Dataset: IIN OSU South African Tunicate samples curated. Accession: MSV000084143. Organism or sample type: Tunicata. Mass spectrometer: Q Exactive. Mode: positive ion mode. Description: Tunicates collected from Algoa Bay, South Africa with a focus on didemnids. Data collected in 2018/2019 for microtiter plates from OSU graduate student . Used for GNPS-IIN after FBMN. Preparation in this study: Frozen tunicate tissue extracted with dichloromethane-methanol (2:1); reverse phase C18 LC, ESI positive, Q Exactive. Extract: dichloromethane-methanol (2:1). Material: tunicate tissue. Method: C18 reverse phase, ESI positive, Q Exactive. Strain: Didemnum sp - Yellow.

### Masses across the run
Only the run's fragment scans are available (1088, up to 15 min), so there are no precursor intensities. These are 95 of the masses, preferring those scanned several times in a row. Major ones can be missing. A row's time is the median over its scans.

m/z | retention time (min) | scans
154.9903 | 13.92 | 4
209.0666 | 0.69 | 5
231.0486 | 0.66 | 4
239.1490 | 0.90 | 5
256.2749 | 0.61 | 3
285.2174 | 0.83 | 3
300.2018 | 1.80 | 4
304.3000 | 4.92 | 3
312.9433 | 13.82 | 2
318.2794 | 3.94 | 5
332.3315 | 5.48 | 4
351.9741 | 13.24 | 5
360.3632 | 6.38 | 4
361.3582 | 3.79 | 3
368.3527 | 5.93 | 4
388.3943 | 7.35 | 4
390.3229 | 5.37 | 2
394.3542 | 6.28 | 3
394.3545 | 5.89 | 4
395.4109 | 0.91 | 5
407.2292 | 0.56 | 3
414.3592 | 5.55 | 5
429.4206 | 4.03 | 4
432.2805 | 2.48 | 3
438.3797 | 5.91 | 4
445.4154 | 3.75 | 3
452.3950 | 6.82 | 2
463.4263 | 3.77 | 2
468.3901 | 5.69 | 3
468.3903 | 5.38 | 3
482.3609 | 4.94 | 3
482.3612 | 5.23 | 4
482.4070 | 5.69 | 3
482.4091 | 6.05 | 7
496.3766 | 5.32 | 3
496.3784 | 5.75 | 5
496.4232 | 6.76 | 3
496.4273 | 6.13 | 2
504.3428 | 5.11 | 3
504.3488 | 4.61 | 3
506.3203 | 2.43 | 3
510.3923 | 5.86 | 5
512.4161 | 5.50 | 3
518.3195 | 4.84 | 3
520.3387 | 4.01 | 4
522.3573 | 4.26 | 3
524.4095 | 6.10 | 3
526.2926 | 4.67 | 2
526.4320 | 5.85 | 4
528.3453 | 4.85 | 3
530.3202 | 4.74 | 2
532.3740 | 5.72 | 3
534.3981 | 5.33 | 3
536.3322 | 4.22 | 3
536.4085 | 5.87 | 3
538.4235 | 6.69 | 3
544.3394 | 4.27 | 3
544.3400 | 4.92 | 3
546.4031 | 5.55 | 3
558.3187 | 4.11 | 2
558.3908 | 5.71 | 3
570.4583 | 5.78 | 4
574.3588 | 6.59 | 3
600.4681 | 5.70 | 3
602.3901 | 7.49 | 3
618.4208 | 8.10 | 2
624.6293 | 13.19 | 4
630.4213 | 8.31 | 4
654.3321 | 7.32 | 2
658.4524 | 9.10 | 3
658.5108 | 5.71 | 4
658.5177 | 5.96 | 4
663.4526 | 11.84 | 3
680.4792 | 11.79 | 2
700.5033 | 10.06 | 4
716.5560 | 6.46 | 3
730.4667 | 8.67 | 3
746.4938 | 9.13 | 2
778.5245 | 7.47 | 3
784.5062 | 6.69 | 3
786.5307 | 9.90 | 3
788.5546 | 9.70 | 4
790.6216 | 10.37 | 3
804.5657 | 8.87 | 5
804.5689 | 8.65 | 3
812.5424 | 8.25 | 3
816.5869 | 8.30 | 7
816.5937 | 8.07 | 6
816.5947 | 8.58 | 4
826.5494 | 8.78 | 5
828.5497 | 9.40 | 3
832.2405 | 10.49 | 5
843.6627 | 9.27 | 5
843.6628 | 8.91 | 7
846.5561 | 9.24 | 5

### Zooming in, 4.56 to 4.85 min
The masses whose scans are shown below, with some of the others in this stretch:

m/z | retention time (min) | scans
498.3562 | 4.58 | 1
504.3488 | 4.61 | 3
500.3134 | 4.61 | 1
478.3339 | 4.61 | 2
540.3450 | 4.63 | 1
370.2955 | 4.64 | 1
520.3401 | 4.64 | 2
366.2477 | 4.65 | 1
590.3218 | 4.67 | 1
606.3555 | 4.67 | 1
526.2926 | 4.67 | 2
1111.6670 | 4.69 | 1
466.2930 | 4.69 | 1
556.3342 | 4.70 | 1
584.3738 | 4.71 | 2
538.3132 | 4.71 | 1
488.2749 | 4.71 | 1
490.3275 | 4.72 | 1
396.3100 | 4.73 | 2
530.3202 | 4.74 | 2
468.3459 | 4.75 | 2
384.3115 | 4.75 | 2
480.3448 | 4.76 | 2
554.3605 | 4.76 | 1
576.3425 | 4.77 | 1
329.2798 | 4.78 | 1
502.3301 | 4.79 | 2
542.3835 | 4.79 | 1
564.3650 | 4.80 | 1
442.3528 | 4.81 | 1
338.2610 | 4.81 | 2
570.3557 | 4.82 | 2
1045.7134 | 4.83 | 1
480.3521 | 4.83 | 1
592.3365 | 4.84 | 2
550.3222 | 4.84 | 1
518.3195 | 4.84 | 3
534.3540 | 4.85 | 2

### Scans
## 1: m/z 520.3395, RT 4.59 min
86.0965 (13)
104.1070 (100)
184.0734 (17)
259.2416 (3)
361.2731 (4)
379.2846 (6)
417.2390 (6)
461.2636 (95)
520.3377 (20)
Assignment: Ion C24H52NNaO7P+, likely [M+Na]+ of C24H52NO7P; structure open. Confidence 0.98. Class: Glycerophospholipids.
Chance of each structure for C24H52NO7P [M+Na]+: 1-O-(1-hydroxyhexadecyl)-glycero-3-phosphocholine, CCCCCCCCCCCCCCCC(O)OCC(O)COP(=O)([O-])OCC[N+](C)(C)C 0.17; CCCCCCCCCCCCCCCCOOCC(O)COP(=O)([O-])OCC[N+](C)(C)C 0.05; not listed 0.78
Assigned peaks: 520.3377 = C24H52NNaO7P+ precursor; 461.2636 = C21H43NaO7P+ (loss of C3H9N); 417.2390 = C19H39NaO6P+; 379.2846 = C23H39O4+; 104.1070 = C5H14NO+; 86.0965 = C5H12N+

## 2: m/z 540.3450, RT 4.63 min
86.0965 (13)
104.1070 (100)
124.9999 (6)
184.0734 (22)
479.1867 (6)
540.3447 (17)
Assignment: Ion formula C29H51NO6P+; adduct and structure open. Confidence 0.96.
Assigned peaks: 540.3447 = C29H51NO6P+ precursor; 124.9999 = C2H6O4P+; 104.1070 = C5H14NO+; 86.0965 = C5H12N+

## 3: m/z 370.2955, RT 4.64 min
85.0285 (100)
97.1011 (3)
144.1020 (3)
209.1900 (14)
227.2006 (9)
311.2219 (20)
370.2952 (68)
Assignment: [M+H]+ of CAR 14:1, C21H39NO4 (rule-based lipid annotation).
Assigned peaks: 370.2952 = C21H40NO4+ precursor; 311.2219 = C18H31O4+ (loss of C3H9N); 227.2006 = C14H27O2+; 209.1900 = C14H25O+; 85.0285 = C4H5O2+

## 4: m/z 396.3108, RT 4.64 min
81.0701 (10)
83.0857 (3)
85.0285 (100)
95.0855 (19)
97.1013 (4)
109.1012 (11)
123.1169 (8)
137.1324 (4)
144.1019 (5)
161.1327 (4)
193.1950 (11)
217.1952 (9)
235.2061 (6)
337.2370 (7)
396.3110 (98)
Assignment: acylcarnitine; CAR 16:2; C23H41NO4; [M+H]+. Double-bond position and branching are not determined.
Assigned peaks: 396.3110 = C23H42NO4+ precursor; 337.2370 = C20H33O4+ (loss of C3H9N); 235.2061 = C16H27O+; 217.1952 = C16H25+; 193.1950 = C14H25+; 161.1327 = C12H17+; 144.1019 = C7H14NO2+; 137.1324 = C10H17+; 123.1169 = C9H15+; 109.1012 = C8H13+; 97.1013 = C7H13+; 95.0855 = C7H11+; 85.0285 = C4H5O2+; 81.0701 = C6H9+

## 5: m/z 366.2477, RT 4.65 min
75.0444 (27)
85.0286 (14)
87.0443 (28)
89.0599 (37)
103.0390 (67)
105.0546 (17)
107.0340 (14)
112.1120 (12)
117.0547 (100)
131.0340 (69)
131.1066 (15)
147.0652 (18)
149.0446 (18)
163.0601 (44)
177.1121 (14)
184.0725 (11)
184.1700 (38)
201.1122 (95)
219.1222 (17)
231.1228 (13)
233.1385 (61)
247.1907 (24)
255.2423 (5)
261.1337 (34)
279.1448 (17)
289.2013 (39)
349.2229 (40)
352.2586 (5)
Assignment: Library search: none. No confident formula. Fragments with one fitting formula: 149.0446 C5H9O5+, 147.0652 C6H11O4+, 131.1066 C7H15O2+, 131.0340 C5H7O4+, 117.0547 C5H9O3+, 112.1120 C7H14N+, 107.0340 C3H7O4+, 105.0546 C4H9O3+, 103.0390 C4H7O3+, 89.0599 C4H9O2+, 87.0443 C4H7O2+, 85.0286 C4H5O2+, 75.0444 C3H7O2+.

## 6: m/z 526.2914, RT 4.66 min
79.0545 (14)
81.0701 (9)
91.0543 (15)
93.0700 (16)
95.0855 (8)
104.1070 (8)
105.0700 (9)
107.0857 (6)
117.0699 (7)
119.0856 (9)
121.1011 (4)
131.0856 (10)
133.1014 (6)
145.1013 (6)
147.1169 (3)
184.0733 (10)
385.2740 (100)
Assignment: Ion formula C27H45NO7P+; adduct and structure open. Confidence 1.00.
Assigned peaks: 385.2740 = C25H37O3+; 145.1013 = C11H13+; 133.1014 = C10H13+; 131.0856 = C10H11+; 121.1011 = C9H13+; 119.0856 = C9H11+; 117.0699 = C9H9+; 107.0857 = C8H11+; 105.0700 = C8H9+; 104.1070 = C5H14NO+; 95.0855 = C7H11+; 93.0700 = C7H9+; 91.0543 = C7H7+; 81.0701 = C6H9+; 79.0545 = C6H7+

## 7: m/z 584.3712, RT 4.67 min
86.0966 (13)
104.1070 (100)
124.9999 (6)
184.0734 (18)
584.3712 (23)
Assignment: Tentative composition C31H55NO7P+. Confidence 0.78.
Assigned peaks: 584.3712 = C31H55NO7P+ precursor; 124.9999 = C2H6O4P+; 104.1070 = C5H14NO+; 86.0966 = C5H12N+

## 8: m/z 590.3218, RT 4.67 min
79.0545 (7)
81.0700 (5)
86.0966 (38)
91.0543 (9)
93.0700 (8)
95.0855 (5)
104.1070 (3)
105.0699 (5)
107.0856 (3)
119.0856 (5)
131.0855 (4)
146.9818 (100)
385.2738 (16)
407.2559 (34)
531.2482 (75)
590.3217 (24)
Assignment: A weak lead: LPC 22:6, C30H50NO7P, [M+Na]+. Confidence 0.60.
Assigned peaks: 590.3217 = C30H50NNaO7P+ precursor; 531.2482 = C27H41NaO7P+ (loss of C3H9N); 385.2738 = C25H37O3+; 146.9818 = C2H5NaO4P+; 119.0856 = C9H11+; 105.0699 = C8H9+; 95.0855 = C7H11+; 93.0700 = C7H9+; 91.0543 = C7H7+; 86.0966 = C5H12N+; 81.0700 = C6H9+; 79.0545 = C6H7+

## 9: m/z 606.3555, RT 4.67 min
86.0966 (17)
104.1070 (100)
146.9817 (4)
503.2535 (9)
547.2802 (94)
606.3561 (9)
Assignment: A weak lead: LPC 23:5, C31H54NO7P, [M+Na]+. Confidence 0.52.
Assigned peaks: 606.3561 = C31H54NNaO7P+ precursor; 547.2802 = C28H45NaO7P+ (loss of C3H9N); 503.2535 = C26H41NaO6P+; 146.9817 = C2H5NaO4P+; 104.1070 = C5H14NO+; 86.0966 = C5H12N+

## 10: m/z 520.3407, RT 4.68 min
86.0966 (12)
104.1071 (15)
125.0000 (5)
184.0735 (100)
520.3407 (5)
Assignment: LPC 18:2, C26H50NO7P, [M+H]+; lysophosphatidylcholine by its class-specific fragments. The chain is known only by its carbons and double bonds.
Assigned peaks: 520.3407 = C26H51NO7P+ precursor; 125.0000 = C2H6O4P+; 104.1071 = C5H14NO+; 86.0966 = C5H12N+

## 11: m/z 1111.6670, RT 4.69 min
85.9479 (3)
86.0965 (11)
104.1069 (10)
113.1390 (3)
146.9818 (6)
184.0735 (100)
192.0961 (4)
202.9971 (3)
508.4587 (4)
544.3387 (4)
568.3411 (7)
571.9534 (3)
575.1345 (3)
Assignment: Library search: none. No confident formula. Fragments with one fitting formula: 104.1069 C5H14NO+, 86.0965 C5H12N+.

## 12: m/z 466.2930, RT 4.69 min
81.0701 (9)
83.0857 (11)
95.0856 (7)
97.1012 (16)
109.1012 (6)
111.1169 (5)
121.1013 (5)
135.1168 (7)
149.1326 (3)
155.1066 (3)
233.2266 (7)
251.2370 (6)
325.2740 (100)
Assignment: Lipid: LPE 17:1 (C22H44NO7P, [M+H]+).
Assigned peaks: 325.2740 = C20H37O3+; 251.2370 = C17H31O+; 233.2266 = C17H29+; 135.1168 = C10H15+; 121.1013 = C9H13+; 111.1169 = C8H15+; 109.1012 = C8H13+; 97.1012 = C7H13+; 95.0856 = C7H11+; 83.0857 = C6H11+; 81.0701 = C6H9+

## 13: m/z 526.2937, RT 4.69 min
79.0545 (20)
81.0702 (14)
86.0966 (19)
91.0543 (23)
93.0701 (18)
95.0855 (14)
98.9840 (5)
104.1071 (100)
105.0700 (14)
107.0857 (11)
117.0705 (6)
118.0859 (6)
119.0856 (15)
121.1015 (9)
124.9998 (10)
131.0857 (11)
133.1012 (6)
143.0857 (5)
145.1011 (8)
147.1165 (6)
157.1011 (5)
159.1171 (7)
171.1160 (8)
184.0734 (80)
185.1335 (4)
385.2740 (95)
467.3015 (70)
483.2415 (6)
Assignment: Ion formula C27H45NO7P+; adduct and structure open. Confidence 0.99.
Assigned peaks: 385.2740 = C25H37O3+; 185.1335 = C14H17+; 171.1160 = C13H15+; 159.1171 = C12H15+; 157.1011 = C12H13+; 147.1165 = C11H15+; 145.1011 = C11H13+; 143.0857 = C11H11+; 133.1012 = C10H13+; 131.0857 = C10H11+; 124.9998 = C2H6O4P+; 121.1015 = C9H13+; 119.0856 = C9H11+; 118.0859 = C5H12NO2+; 117.0705 = C9H9+; 107.0857 = C8H11+; 105.0700 = C8H9+; 104.1071 = C5H14NO+; 98.9840 = H4O4P+; 95.0855 = C7H11+; 93.0701 = C7H9+; 91.0543 = C7H7+; 86.0966 = C5H12N+; 81.0702 = C6H9+; 79.0545 = C6H7+

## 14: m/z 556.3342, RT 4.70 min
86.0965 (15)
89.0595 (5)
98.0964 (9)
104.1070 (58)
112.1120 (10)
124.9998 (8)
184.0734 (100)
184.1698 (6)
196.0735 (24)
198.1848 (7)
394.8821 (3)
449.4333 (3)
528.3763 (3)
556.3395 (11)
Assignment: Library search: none. No confident formula. Fragments with one fitting formula: 112.1120 C7H14N+, 104.1070 C5H14NO+, 98.0964 C6H12N+, 86.0965 C5H12N+.

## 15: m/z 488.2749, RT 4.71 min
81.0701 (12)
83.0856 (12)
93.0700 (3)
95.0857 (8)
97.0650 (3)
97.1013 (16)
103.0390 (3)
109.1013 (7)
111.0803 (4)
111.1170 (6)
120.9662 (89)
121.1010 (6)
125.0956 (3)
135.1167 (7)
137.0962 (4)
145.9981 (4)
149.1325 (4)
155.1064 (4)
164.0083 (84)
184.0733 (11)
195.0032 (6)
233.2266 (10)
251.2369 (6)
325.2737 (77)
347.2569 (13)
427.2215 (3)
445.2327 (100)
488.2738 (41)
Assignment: Comes out with scan 12, and together they fit one molecule, C22H44NO7P, as [M+H]+ there and [M+Na]+ here. So this ion is probably C22H44NNaO7P+.
Assigned peaks: 488.2738 = C22H44NNaO7P+ precursor; 445.2327 = C20H39NaO7P+ (loss of C2H5N); 347.2569 = C20H36NaO3+; 325.2737 = C20H37O3+; 251.2369 = C17H31O+; 233.2266 = C17H29+; 195.0032 = C3H9NaO6P+; 164.0083 = C2H8NNaO4P+; 155.1064 = C9H15O2+; 145.9981 = C2H6NNaO3P+; 135.1167 = C10H15+; 121.1010 = C9H13+; 111.1170 = C8H15+; 109.1013 = C8H13+; 97.1013 = C7H13+; 95.0857 = C7H11+; 83.0856 = C6H11+; 81.0701 = C6H9+

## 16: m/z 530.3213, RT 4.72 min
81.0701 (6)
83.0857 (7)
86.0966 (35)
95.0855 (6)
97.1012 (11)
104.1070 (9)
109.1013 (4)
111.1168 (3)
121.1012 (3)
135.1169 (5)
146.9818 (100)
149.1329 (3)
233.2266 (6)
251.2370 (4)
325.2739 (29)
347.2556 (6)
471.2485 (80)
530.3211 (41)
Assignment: Lipid LPC 17:1 (C25H50NO7P, [M+Na]+); chains and positions are not fixed. Confidence 0.91.
Assigned peaks: 530.3211 = C25H50NNaO7P+ precursor; 471.2485 = C22H41NaO7P+ (loss of C3H9N); 347.2556 = C20H36NaO3+; 325.2739 = C20H37O3+; 233.2266 = C17H29+; 146.9818 = C2H5NaO4P+; 135.1169 = C10H15+; 104.1070 = C5H14NO+; 97.1012 = C7H13+; 95.0855 = C7H11+; 86.0966 = C5H12N+; 83.0857 = C6H11+; 81.0701 = C6H9+

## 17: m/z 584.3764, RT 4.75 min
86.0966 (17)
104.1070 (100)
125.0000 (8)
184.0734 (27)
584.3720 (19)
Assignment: Comes out with scan 9, and the two masses fit one molecule, C31H54NO7P, as [M+Na]+ there and [M+H]+ here. Going by this scan only: Tentative composition C29H55NNaO9+. Another ion of the same compound would help confirm this. Confidence 0.51.
Assigned peaks: 584.3720 = C29H55NNaO9+ precursor; 104.1070 = C5H14NO+; 86.0966 = C5H12N+

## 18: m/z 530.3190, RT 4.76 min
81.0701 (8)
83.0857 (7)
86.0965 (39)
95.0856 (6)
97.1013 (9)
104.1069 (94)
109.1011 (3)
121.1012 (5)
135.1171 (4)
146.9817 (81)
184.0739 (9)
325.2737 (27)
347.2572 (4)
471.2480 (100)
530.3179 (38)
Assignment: Likely the lipid LPC 17:1 (C25H50NO7P, [M+Na]+). Confidence 0.90.
Assigned peaks: 530.3179 = C25H50NNaO7P+ precursor; 471.2480 = C22H41NaO7P+ (loss of C3H9N); 325.2737 = C20H37O3+; 146.9817 = C2H5NaO4P+; 135.1171 = C10H15+; 121.1012 = C9H13+; 104.1069 = C5H14NO+; 97.1013 = C7H13+; 95.0856 = C7H11+; 86.0965 = C5H12N+; 83.0857 = C6H11+; 81.0701 = C6H9+

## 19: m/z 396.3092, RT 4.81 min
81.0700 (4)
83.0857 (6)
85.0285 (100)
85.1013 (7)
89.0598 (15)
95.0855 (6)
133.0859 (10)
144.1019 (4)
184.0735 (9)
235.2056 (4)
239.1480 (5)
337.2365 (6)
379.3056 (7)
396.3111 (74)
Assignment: Level 3: CAR 16:2 | C23H41NO4 | [M+H]+. The chain is known only by its carbons and double bonds.
Assigned peaks: 396.3111 = C23H42NO4+ precursor; 337.2365 = C20H33O4+ (loss of C3H9N); 144.1019 = C7H14NO2+; 95.0855 = C7H11+; 85.1013 = C6H13+; 85.0285 = C4H5O2+; 83.0857 = C6H11+

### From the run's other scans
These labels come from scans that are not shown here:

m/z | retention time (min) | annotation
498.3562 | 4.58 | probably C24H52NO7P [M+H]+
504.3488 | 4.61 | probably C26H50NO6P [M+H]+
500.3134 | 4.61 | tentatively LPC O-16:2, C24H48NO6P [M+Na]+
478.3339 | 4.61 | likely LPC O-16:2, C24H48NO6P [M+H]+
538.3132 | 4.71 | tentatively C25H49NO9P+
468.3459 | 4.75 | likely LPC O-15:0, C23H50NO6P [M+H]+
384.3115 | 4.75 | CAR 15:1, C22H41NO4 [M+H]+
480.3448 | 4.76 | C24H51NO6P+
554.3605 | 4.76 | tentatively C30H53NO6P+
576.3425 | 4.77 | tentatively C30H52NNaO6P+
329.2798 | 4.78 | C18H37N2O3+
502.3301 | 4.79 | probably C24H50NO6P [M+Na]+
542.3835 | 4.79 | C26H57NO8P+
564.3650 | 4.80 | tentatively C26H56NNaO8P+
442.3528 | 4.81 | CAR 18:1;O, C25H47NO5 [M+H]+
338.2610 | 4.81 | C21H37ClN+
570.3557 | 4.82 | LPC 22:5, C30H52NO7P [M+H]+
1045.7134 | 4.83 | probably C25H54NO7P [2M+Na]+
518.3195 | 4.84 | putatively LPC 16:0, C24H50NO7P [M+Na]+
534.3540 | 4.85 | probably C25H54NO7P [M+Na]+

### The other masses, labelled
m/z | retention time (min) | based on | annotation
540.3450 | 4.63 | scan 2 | C29H51NO6P+
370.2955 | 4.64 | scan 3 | CAR 14:1, C21H39NO4 [M+H]+
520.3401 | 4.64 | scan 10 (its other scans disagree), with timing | LPC 18:2, C26H50NO7P [M+H]+, though it may just be [M+Na]+ of the molecule that gives 498.3562 (C24H52NO7P)
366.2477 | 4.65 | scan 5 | not assigned
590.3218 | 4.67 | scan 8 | tentatively LPC 22:6, C30H50NO7P [M+Na]+
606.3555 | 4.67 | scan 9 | tentatively LPC 23:5, C31H54NO7P [M+Na]+
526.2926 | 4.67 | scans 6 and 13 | C27H45NO7P+
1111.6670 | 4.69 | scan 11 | not assigned
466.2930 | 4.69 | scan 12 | LPE 17:1, C22H44NO7P [M+H]+
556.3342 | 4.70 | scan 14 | not assigned
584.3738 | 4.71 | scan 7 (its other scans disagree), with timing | probably [M+H]+ of the molecule that gives 606.3555 (tentatively LPC 23:5)
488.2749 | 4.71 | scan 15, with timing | probably [M+Na]+ of the molecule that gives 466.2930 (LPE 17:1)
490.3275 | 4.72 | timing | probably [M+Na]+ of the molecule that gives 468.3459 (likely LPC O-15:0)
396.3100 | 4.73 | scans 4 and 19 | CAR 16:2, C23H41NO4 [M+H]+
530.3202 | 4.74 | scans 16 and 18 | LPC 17:1, C25H50NO7P [M+Na]+
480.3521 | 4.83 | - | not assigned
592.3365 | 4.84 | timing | probably [M+Na]+ of the molecule that gives 570.3557 (LPC 22:5)
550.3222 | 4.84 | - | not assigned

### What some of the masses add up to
- At 4.67 min, 2 masses probably come from one molecule, tentatively LPC 23:5 (C31H54NO7P): 606.3555 [M+Na]+ and 584.3738 [M+H]+.
- At 4.69 min, 2 masses probably come from one molecule, LPE 17:1 (C22H44NO7P): 466.2930 [M+H]+ and 488.2749 [M+Na]+.
- At 4.75 min, 2 masses probably come from one molecule, likely LPC O-15:0 (C23H50NO6P): 468.3459 [M+H]+ and 490.3275 [M+Na]+.
- At 4.82 min, 2 masses probably come from one molecule, LPC 22:5 (C30H52NO7P): 570.3557 [M+H]+ and 592.3365 [M+Na]+.